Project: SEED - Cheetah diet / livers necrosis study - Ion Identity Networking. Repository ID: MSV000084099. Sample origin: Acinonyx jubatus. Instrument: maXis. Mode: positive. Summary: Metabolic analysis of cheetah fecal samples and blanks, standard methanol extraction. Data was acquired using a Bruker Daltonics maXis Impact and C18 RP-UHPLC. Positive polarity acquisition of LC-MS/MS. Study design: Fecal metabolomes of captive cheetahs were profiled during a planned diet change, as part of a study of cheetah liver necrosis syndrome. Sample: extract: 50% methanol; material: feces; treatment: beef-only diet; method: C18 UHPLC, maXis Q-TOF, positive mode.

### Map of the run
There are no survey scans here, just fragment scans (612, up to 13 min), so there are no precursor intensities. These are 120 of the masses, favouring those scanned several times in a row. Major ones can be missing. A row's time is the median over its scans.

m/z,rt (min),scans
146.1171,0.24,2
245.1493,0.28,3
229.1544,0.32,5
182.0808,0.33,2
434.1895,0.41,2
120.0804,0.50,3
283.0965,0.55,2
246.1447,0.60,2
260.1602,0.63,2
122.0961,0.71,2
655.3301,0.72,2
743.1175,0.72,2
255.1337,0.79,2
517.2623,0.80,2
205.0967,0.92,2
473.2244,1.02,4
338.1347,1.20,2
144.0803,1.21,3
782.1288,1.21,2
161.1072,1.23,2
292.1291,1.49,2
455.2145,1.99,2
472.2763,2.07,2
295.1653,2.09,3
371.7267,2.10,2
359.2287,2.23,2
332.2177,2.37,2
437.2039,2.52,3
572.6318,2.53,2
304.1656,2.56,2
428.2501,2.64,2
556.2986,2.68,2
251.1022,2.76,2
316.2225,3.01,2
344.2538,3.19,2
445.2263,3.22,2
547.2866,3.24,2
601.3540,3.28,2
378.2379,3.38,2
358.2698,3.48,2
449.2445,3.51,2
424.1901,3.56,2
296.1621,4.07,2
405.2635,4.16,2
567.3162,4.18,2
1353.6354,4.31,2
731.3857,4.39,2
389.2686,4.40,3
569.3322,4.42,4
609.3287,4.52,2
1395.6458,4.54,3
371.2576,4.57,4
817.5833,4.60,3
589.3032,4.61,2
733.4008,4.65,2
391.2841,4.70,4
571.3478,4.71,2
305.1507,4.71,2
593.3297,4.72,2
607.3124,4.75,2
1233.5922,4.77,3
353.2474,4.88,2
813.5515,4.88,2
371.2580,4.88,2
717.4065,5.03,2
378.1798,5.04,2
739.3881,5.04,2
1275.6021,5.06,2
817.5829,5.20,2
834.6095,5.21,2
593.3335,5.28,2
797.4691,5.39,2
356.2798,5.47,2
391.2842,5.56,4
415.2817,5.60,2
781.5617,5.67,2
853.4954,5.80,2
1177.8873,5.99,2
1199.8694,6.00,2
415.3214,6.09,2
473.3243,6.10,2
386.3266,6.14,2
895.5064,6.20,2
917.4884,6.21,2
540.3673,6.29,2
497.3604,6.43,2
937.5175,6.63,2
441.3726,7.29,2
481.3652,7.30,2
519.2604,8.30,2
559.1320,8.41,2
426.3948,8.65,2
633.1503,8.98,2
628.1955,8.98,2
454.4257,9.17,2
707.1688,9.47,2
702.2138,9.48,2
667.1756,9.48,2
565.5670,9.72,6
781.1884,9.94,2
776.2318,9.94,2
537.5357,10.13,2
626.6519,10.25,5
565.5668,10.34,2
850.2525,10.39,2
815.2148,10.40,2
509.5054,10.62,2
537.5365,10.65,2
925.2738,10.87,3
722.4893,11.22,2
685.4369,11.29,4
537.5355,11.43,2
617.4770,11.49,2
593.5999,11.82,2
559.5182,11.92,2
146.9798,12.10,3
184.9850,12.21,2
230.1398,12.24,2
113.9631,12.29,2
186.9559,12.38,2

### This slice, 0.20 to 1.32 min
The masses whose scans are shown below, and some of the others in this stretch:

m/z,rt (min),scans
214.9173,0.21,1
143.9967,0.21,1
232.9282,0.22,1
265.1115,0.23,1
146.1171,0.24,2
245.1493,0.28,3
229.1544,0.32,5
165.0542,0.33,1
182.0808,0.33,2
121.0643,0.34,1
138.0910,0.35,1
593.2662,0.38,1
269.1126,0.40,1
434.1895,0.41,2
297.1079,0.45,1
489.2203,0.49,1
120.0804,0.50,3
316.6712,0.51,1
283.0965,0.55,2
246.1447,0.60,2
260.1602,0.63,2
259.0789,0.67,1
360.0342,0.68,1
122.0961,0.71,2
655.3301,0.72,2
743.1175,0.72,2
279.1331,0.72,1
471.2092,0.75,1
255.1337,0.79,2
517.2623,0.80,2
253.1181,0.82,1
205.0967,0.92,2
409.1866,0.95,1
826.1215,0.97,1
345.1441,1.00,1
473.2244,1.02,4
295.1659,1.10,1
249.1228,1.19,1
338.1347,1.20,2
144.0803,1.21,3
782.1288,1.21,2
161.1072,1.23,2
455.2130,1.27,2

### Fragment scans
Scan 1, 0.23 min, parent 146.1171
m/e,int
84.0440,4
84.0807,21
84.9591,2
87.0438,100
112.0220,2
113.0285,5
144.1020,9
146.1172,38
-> [M]+ of C7H16NO2; best candidate, uncertain: Acetylcholine, CC(=O)OCC[N+](C)(C)C. (p = 0.57).
Annotated peaks: 84.0440 = C4H6NO+ | 84.0807 = C5H10N+ (loss of C2H6O2) | 87.0438 = C4H7O2+ (loss of C3H9N) | 146.1172 = precursor
Candidates for C7H16NO2 [M]+, with the chance of each: Acetylcholine, CC(=O)OCC[N+](C)(C)C 0.57 | Deoxycarnitine, C[N+](C)(C)CCCC(=O)O 0.09 | not listed 0.34

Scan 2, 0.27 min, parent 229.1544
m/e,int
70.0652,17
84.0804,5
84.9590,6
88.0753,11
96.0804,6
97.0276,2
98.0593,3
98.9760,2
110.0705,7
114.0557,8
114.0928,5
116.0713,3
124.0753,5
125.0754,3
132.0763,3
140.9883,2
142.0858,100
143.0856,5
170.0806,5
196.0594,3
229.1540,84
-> [M]+ of C11H21N2O3; best candidate, uncertain: Tmap, CC(C(=O)N1CCCC1C(=O)[O-])[N+](C)(C)C. (p = 0.65).
Annotated peaks: 70.0652 = C4H8N+ | 84.0804 = C5H10N+ | 88.0753 = C4H10NO+ | 96.0804 = C6H10N+ | 124.0753 = C7H10NO+ | 142.0858 = C7H12NO2+ (loss of C4H9NO) | 170.0806 = C8H12NO3+ (loss of C3H9N) | 229.1540 = precursor
Candidates, with the chance of each: Tmap, CC(C(=O)N1CCCC1C(=O)[O-])[N+](C)(C)C as [M]+ 0.65 | C[N+](C)(C)CCC(=O)N1CCCC1C(=O)O as [M]+ (in silico) 0.03 | not listed 0.32

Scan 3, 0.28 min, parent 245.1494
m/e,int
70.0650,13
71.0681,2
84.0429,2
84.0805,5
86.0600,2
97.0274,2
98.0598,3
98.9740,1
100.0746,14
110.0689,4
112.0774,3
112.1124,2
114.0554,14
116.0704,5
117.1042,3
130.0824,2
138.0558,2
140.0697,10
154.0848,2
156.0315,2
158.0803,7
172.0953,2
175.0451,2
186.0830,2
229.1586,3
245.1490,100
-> Likely formula C11H21N2O4 ([M]+, ion C11H21N2O4+). (p = 0.89). Class: Carboxylic acids and derivatives.
Annotated peaks: 70.0650 = C4H8N+ | 84.0805 = C5H10N+ | 86.0600 = C4H8NO+ | 97.0274 = C5H5O2+ | 98.0598 = C5H8NO+ | 100.0746 = C5H10NO+ | 112.1124 = C7H14N+ | 114.0554 = C5H8NO2+ | 116.0704 = C5H10NO2+ | 140.0697 = C7H10NO2+ | 158.0803 = C7H12NO3+ (loss of C4H9NO) | 245.1490 = precursor
Candidates for C11H21N2O4 [M]+, with the chance of each: C[N+](C)(C)C(CO)C(=O)N1CCCC1C(=O)O (in silico) 0.18 | not listed 0.82

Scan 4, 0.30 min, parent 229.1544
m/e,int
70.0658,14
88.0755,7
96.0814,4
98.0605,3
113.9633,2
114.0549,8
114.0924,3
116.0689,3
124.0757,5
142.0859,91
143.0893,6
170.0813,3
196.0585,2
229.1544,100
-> [M]+ of C11H21N2O3; best candidate, uncertain: Tmap, CC(C(=O)N1CCCC1C(=O)[O-])[N+](C)(C)C. (p = 0.67).
Annotated peaks: 70.0658 = C4H8N+ | 88.0755 = C4H10NO+ | 96.0814 = C6H10N+ | 114.0549 = C5H8NO2+ | 124.0757 = C7H10NO+ | 142.0859 = C7H12NO2+ (loss of C4H9NO) | 229.1544 = precursor
Candidates, with the chance of each: Tmap, CC(C(=O)N1CCCC1C(=O)[O-])[N+](C)(C)C as [M]+ 0.67 | C[N+](C)(C)CCC(=O)N1CCCC1C(=O)O as [M]+ (in silico) 0.03 | not listed 0.30

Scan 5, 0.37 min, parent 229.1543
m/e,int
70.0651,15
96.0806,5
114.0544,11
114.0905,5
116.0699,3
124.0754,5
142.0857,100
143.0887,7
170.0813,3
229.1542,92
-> [M]+ of C11H21N2O3; best candidate, uncertain: Tmap, CC(C(=O)N1CCCC1C(=O)[O-])[N+](C)(C)C. (p = 0.69).
Annotated peaks: 70.0651 = C4H8N+ | 96.0806 = C6H10N+ | 114.0544 = C5H8NO2+ | 114.0905 = C6H12NO+ | 124.0754 = C7H10NO+ | 142.0857 = C7H12NO2+ (loss of C4H9NO) | 229.1542 = precursor
Candidates, with the chance of each: Tmap, CC(C(=O)N1CCCC1C(=O)[O-])[N+](C)(C)C as [M]+ 0.69 | C[N+](C)(C)CCC(=O)N1CCCC1C(=O)O as [M]+ (in silico) 0.03 | not listed 0.28

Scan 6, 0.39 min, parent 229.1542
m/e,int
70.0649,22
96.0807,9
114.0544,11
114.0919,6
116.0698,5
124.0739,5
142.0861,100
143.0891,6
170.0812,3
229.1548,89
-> [M]+ of C11H21N2O3; best candidate, uncertain: Tmap, CC(C(=O)N1CCCC1C(=O)[O-])[N+](C)(C)C. (p = 0.68).
Annotated peaks: 70.0649 = C4H8N+ | 96.0807 = C6H10N+ | 114.0544 = C5H8NO2+ | 114.0919 = C6H12NO+ | 116.0698 = C5H10NO2+ | 142.0861 = C7H12NO2+ (loss of C4H9NO) | 229.1548 = precursor
Candidates, with the chance of each: Tmap, CC(C(=O)N1CCCC1C(=O)[O-])[N+](C)(C)C as [M]+ 0.68 | C[N+](C)(C)CCC(=O)N1CCCC1C(=O)O as [M]+ (in silico) 0.03 | not listed 0.29

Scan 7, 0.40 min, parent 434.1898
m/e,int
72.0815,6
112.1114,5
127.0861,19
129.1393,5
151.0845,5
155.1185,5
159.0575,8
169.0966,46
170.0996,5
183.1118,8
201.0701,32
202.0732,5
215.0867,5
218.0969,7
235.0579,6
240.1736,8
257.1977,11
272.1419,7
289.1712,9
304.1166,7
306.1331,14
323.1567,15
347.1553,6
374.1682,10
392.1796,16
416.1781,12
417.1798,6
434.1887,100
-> Likely formula C17H31N5O4S2 ([M+H]+, ion C17H32N5O4S2+). (p = 0.84). Class: Carboxylic acids and derivatives.
Annotated peaks: 72.0815 = C4H10N+ | 112.1114 = C7H14N+ | 127.0861 = C6H11N2O+ | 155.1185 = C8H15N2O+ | 159.0575 = C6H11N2OS+ | 169.0966 = C8H13N2O2+ | 183.1118 = C9H15N2O2+ | 272.1419 = C12H22N3O2S+ | 323.1567 = C12H27N4O2S2+ | 347.1553 = C14H27N4O2S2+ (loss of C3H5NO2) | 374.1682 = C15H28N5O2S2+ (loss of C2H4O2) | 416.1781 = C17H30N5O3S2+ (loss of H2O) | 434.1887 = precursor

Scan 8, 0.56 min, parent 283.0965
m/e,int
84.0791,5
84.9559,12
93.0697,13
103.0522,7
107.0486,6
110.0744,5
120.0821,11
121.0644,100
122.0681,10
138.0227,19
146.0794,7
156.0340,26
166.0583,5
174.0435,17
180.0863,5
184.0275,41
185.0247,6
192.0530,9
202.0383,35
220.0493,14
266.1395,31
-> Reads as calcium adduct ion (CaC11H19N2O4+). A better scan would help confirm this. (p = 0.77)

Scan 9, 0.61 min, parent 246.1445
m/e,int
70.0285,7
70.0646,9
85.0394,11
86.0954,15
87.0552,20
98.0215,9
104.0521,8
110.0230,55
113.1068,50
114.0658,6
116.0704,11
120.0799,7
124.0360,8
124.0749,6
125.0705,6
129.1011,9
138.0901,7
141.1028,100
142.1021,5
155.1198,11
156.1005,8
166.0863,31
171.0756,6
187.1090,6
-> [M+H]+ of C10H19N3O4; a weak lead is Asn-Leu, CC(C)CC(NC(=O)C(N)CC(N)=O)C(=O)O or something close to it. (p = 0.63). Class: Carboxylic acids and derivatives.
Annotated peaks: 70.0285 = C3H4NO+ | 70.0646 = C4H8N+ | 85.0394 = C3H5N2O+ | 86.0954 = C5H12N+ | 87.0552 = C3H7N2O+ | 110.0230 = C5H4NO2+ | 113.1068 = C6H13N2+ | 114.0658 = C4H8N3O+ | 116.0704 = C5H10NO2+ | 120.0799 = C8H10N+ | 124.0749 = C7H10NO+ | 125.0705 = C6H9N2O+ | 129.1011 = C6H13N2O+ | 138.0901 = C8H12NO+ | 141.1028 = C7H13N2O+ | 156.1005 = C8H14NO2+ (loss of C2H6N2O2) | 166.0863 = C9H12NO2+ | 171.0756 = C7H11N2O3+ (loss of C3H9NO)

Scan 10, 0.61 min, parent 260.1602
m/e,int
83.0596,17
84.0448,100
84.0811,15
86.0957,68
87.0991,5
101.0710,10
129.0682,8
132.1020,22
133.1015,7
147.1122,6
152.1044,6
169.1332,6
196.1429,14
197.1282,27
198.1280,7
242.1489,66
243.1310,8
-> Likely formula C11H21N3O4 ([M+H]+, ion C11H22N3O4+). (p = 0.97).
Annotated peaks: 83.0596 = C4H7N2+ | 84.0448 = C4H6NO+ | 84.0811 = C5H10N+ | 86.0957 = C5H12N+ | 101.0710 = C4H9N2O+ | 132.1020 = C6H14NO2+ | 133.1015 = C10H13+ | 147.1122 = C6H15N2O2+ | 169.1332 = C9H17N2O+ (loss of C2H5NO3) | 197.1282 = C10H17N2O2+ (loss of CH5NO2) | 242.1489 = C11H20N3O3+ (loss of H2O)
Candidates for C11H21N3O4 [M+H]+, with the chance of each: Gln-Ile, CCC(C)C(NC(=O)C(N)CCC(N)=O)C(=O)O 0.10 | Gln-Leu, CC(C)CC(NC(=O)C(N)CCC(N)=O)C(=O)O 0.06 | not listed 0.84

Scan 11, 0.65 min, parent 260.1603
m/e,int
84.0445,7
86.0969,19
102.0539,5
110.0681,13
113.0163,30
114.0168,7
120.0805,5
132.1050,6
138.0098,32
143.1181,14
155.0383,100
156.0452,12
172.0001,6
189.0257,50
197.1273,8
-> Ion formula C11H22N3O4+; adduct and structure open. A better scan would help confirm this. Some main peaks are unassigned, so the spectrum may be mixed.

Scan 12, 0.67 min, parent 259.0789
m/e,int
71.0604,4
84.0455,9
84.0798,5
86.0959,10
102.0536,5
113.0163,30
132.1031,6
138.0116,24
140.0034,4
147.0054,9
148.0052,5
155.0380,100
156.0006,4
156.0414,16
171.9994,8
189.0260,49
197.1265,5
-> Likely N=C(N)CCSCc1csc(N=C(N)N)n1 (C8H14N6S2, [M+H]+). (p = 0.76). Class: Azoles.
Annotated peaks: 71.0604 = C3H7N2+ | 84.0798 = C5H10N+ | 86.0959 = C5H12N+ | 113.0163 = C4H5N2S+ | 138.0116 = C5H4N3S+ | 155.0380 = C5H7N4S+ (*Cc1csc(N=C(N)N)n1) | 171.9994 = C5H6N3S2+ (loss of C3H9N3) | 189.0260 = C5H9N4S2+ (*SCc1csc(N=C(N)N)n1)
Candidates for C8H14N6S2 [M+H]+, with the chance of each: N=C(N)CCSCc1csc(N=C(N)N)n1 0.76 | not listed 0.24

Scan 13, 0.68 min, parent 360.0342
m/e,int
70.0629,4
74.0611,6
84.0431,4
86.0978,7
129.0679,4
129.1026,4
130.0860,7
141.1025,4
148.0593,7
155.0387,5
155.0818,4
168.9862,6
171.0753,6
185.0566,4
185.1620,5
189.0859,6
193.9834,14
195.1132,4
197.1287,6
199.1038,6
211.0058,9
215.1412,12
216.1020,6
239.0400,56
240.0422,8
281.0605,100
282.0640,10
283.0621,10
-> Tentative: famotidine (C8H15N7O2S3, [M+Na]+), NC(CCSCc1csc(N=C(N)N)n1)=NS(N)(=O)=O, or a close isomer.
Annotated peaks: 155.0387 = C5H7N4S+ | 168.9862 = C4H6N2NaS2+ | 239.0400 = C7H12N4NaS2+ | 281.0605 = C8H14N6NaS2+ (loss of HNO2S)

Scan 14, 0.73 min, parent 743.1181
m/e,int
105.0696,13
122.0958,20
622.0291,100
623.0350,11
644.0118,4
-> Low-mass fragments fit 122.0958 C8H12N+, 105.0696 C8H9+. No formula scored well. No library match.

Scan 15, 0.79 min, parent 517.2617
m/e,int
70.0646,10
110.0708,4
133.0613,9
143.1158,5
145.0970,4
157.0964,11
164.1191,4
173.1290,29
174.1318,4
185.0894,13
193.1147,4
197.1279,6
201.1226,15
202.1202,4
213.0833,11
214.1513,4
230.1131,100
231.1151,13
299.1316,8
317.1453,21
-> Likely formula C21H36N6O9 ([M+H]+, ion C21H37N6O9+). (p = 0.97). Class: Polypeptides.
Annotated peaks: 70.0646 = C4H8N+ | 110.0708 = C5H8N3+ | 133.0613 = C4H9N2O3+ | 157.0964 = C7H13N2O2+ | 173.1290 = C8H17N2O2+ | 185.0894 = C6H11N5O2+• | 197.1279 = C10H17N2O2+ | 201.1226 = C9H17N2O3+ | 213.0833 = C4H13N4O6+ | 230.1131 = C9H16N3O4+ | 317.1453 = C12H21N4O6+

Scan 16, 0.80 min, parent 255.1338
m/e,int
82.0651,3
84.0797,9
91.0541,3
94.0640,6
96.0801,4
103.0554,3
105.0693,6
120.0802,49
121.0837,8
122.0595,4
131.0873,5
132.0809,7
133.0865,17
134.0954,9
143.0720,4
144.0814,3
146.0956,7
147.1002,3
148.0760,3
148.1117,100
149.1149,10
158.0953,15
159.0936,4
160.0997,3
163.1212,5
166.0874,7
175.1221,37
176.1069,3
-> Likely formula C12H18N2O4 ([M+H]+, ion C12H19N2O4+). (p = 0.89).
Annotated peaks: 84.0797 = C5H10N+ | 94.0640 = C6H8N+ | 105.0693 = C8H9+ | 120.0802 = C8H10N+ | 132.0809 = C9H10N+ | 133.0865 = C6H13O3+ | 134.0954 = C9H12N+ | 146.0956 = C10H12N+ | 148.1117 = C10H14N+ | 158.0953 = C11H12N+ | 175.1221 = C11H15N2+ (loss of CH4O4)

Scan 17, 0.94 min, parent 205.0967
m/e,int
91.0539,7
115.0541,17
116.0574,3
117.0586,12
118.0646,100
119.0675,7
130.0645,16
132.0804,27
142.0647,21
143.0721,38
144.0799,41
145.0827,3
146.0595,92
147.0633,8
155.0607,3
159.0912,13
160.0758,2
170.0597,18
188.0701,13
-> [M+H]+ of Tryptophan (C11H12N2O2); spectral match. NC(Cc1c[nH]c2ccccc12)C(=O)O.
Annotated peaks: 91.0539 = C7H7+ | 115.0541 = C9H7+ (loss of C2H6N2O2) | 118.0646 = C8H8N+ (*c1c[nH]c2ccccc12) | 130.0645 = C9H8N+ indolylmethyl (quinolinium) | 132.0804 = C9H10N+ (*Cc1c[nH]c2ccccc12) | 142.0647 = C10H8N+ (loss of CH5NO2) | 143.0721 = C10H9N+• | 144.0799 = C10H10N+ (loss of CH3NO2) | 146.0595 = C9H8NO+ (loss of C2H5NO) | 159.0912 = C10H11N2+ tryptophan immonium | 170.0597 = C11H8NO+ (loss of H2O + NH3) | 188.0701 = C11H10NO2+ (loss of NH3)

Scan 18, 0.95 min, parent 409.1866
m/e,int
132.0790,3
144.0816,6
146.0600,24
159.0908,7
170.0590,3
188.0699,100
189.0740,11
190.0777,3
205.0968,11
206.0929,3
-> Appears at about the same time as scan 17, and together they fit one molecule, C11H12N2O2, as [M+H]+ there and [2M+H]+ here. So this ion is probably C22H25N4O4+.
Annotated peaks: 146.0600 = C9H8NO+ | 159.0908 = C10H11N2+ | 188.0699 = C11H10NO2+ | 205.0968 = C11H13N2O2+

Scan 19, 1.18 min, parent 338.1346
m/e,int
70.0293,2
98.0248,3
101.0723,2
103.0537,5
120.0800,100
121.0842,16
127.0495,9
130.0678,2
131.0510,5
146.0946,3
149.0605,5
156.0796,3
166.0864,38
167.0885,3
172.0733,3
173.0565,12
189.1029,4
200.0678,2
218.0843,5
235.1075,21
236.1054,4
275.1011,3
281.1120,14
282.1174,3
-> Likely formula C15H19N3O6 ([M+H]+, ion C15H20N3O6+). (p = 0.98).
Annotated peaks: 103.0537 = C8H7+ | 120.0800 = C8H10N+ | 127.0495 = C5H7N2O2+ | 166.0864 = C9H12NO2+ | 235.1075 = C12H15N2O3+ | 281.1120 = C13H17N2O5+ (loss of C2H3NO)
Candidates for C15H19N3O6 [M+H]+, with the chance of each: Gly-Asp-Phe, NCC(=O)NC(CC(=O)O)C(=O)NC(Cc1ccccc1)C(=O)O 0.54 | not listed 0.46

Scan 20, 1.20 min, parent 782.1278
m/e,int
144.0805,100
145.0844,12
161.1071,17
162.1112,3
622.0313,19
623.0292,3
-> Low-mass fragments fit 161.1071 C10H13N2+, 144.0805 C10H10N+. No formula scored well. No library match.

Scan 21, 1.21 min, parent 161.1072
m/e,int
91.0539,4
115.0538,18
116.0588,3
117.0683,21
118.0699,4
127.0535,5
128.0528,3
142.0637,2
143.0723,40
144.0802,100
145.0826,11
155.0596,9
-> Likely Tryptamine, NCCc1c[nH]c2ccccc12 (C10H12N2, [M+H]+). (p = 0.83). Class: Indoles and derivatives.
Annotated peaks: 91.0539 = C7H7+ (loss of C3H6N2) | 115.0538 = C9H7+ (loss of CH6N2) | 143.0723 = C10H9N+• | 144.0802 = C10H10N+ (loss of NH3)
Candidates for C10H12N2 [M+H]+, with the chance of each: Tryptamine, NCCc1c[nH]c2ccccc12 0.83 | not listed 0.17

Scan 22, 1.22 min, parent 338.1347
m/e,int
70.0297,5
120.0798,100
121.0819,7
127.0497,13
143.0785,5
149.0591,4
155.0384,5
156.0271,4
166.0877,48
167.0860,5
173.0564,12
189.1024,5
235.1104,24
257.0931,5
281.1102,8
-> Low-mass fragments fit 127.0497 C5H7N2O2+, 120.0798 C8H10N+. Commonly read as 120.0798 (phenylalanine immonium), though other structures fit. No formula scored well. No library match.

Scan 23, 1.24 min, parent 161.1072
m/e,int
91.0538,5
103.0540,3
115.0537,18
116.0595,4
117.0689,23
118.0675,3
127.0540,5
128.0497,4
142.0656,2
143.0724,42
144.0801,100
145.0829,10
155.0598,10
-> Likely Tryptamine, NCCc1c[nH]c2ccccc12 (C10H12N2, [M+H]+). (p = 0.83). Class: Indoles and derivatives.
Annotated peaks: 91.0538 = C7H7+ (loss of C3H6N2) | 115.0537 = C9H7+ (loss of CH6N2) | 117.0689 = C9H9+ (loss of CH4N2) | 143.0724 = C10H9N+• | 144.0801 = C10H10N+ (loss of NH3)
Candidates for C10H12N2 [M+H]+, with the chance of each: Tryptamine, NCCc1c[nH]c2ccccc12 0.83 | not listed 0.17

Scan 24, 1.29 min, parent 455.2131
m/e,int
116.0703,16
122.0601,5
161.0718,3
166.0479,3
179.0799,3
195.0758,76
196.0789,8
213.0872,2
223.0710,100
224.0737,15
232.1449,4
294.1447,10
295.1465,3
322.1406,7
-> Low-mass fragments fit 122.0601 C7H8NO+, 116.0703 C5H10NO2+. No formula scored well. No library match.

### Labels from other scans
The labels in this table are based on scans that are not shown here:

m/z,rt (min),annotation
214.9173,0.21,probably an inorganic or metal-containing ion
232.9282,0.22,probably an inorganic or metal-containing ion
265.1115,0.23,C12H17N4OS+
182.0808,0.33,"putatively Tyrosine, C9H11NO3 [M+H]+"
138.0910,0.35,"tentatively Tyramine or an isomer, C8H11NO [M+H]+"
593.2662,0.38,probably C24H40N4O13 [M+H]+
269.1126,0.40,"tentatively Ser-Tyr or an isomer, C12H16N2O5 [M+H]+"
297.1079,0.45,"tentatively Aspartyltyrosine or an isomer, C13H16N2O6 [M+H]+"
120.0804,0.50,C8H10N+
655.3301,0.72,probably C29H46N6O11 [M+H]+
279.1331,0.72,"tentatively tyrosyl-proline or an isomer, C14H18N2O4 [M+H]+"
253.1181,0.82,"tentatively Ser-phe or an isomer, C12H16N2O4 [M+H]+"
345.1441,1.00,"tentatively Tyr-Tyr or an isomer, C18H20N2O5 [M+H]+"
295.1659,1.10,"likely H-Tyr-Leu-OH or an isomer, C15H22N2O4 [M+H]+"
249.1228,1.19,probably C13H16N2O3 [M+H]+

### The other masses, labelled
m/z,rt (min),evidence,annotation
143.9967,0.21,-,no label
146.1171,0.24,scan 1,"tentatively Acetylcholine, C7H16NO2 [M]+"
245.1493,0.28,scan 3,probably C11H21N2O4 [M]+
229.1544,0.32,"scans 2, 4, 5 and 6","tentatively Tmap, C11H21N2O3 [M]+"
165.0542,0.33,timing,probably [M+H-NH3]+ of the molecule that gives 182.0808 (putatively Tyrosine)
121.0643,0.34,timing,probably [M+H-NH3]+ of the molecule that gives 138.0910 (tentatively Tyramine or an isomer)
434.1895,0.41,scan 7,probably C17H31N5O4S2 [M+H]+
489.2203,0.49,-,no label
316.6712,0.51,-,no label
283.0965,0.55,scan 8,probably a calcium adduct ion
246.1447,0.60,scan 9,"tentatively Asn-Leu or an isomer, C10H19N3O4 [M+H]+"
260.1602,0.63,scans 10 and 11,probably C11H21N3O4 [M+H]+
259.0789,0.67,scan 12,"likely N=C(N)CCSCc1csc(N=C(N)N)n1, C8H14N6S2 [M+H]+"
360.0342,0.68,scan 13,"tentatively famotidine or an isomer, C8H15N7O2S3 [M+Na]+"
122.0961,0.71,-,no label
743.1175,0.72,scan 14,no label
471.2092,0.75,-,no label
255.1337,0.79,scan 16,probably C12H18N2O4 [M+H]+
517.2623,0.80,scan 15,probably C21H36N6O9 [M+H]+
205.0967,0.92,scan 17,"putatively Tryptophan, C11H12N2O2 [M+H]+"
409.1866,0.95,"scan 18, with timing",probably [2M+H]+ of the molecule that gives 205.0967 (putatively Tryptophan)
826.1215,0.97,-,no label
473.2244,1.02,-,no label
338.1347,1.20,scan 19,probably C15H19N3O6 [M+H]+
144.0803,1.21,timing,probably [M+H-NH3]+ of the molecule that gives 161.1072 (likely Tryptamine)
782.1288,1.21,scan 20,no label
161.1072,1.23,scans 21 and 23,"likely Tryptamine, C10H12N2 [M+H]+"
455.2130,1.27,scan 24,no label

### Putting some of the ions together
- At 0.33 min, 2 masses probably come from one molecule, putatively Tyrosine (C9H11NO3): 182.0808 [M+H]+ and 165.0542 [M+H-NH3]+.
- At 0.35 min, 2 masses probably come from one molecule, tentatively Tyramine or an isomer (C8H11NO): 138.0910 [M+H]+ and 121.0643 [M+H-NH3]+.
- At 0.92 min, 2 masses probably come from one molecule, putatively Tryptophan (C11H12N2O2): 205.0967 [M+H]+ and 409.1866 [2M+H]+.
- At 1.23 min, 2 masses probably come from one molecule, likely Tryptamine (C10H12N2): 161.1072 [M+H]+ and 144.0803 [M+H-NH3]+.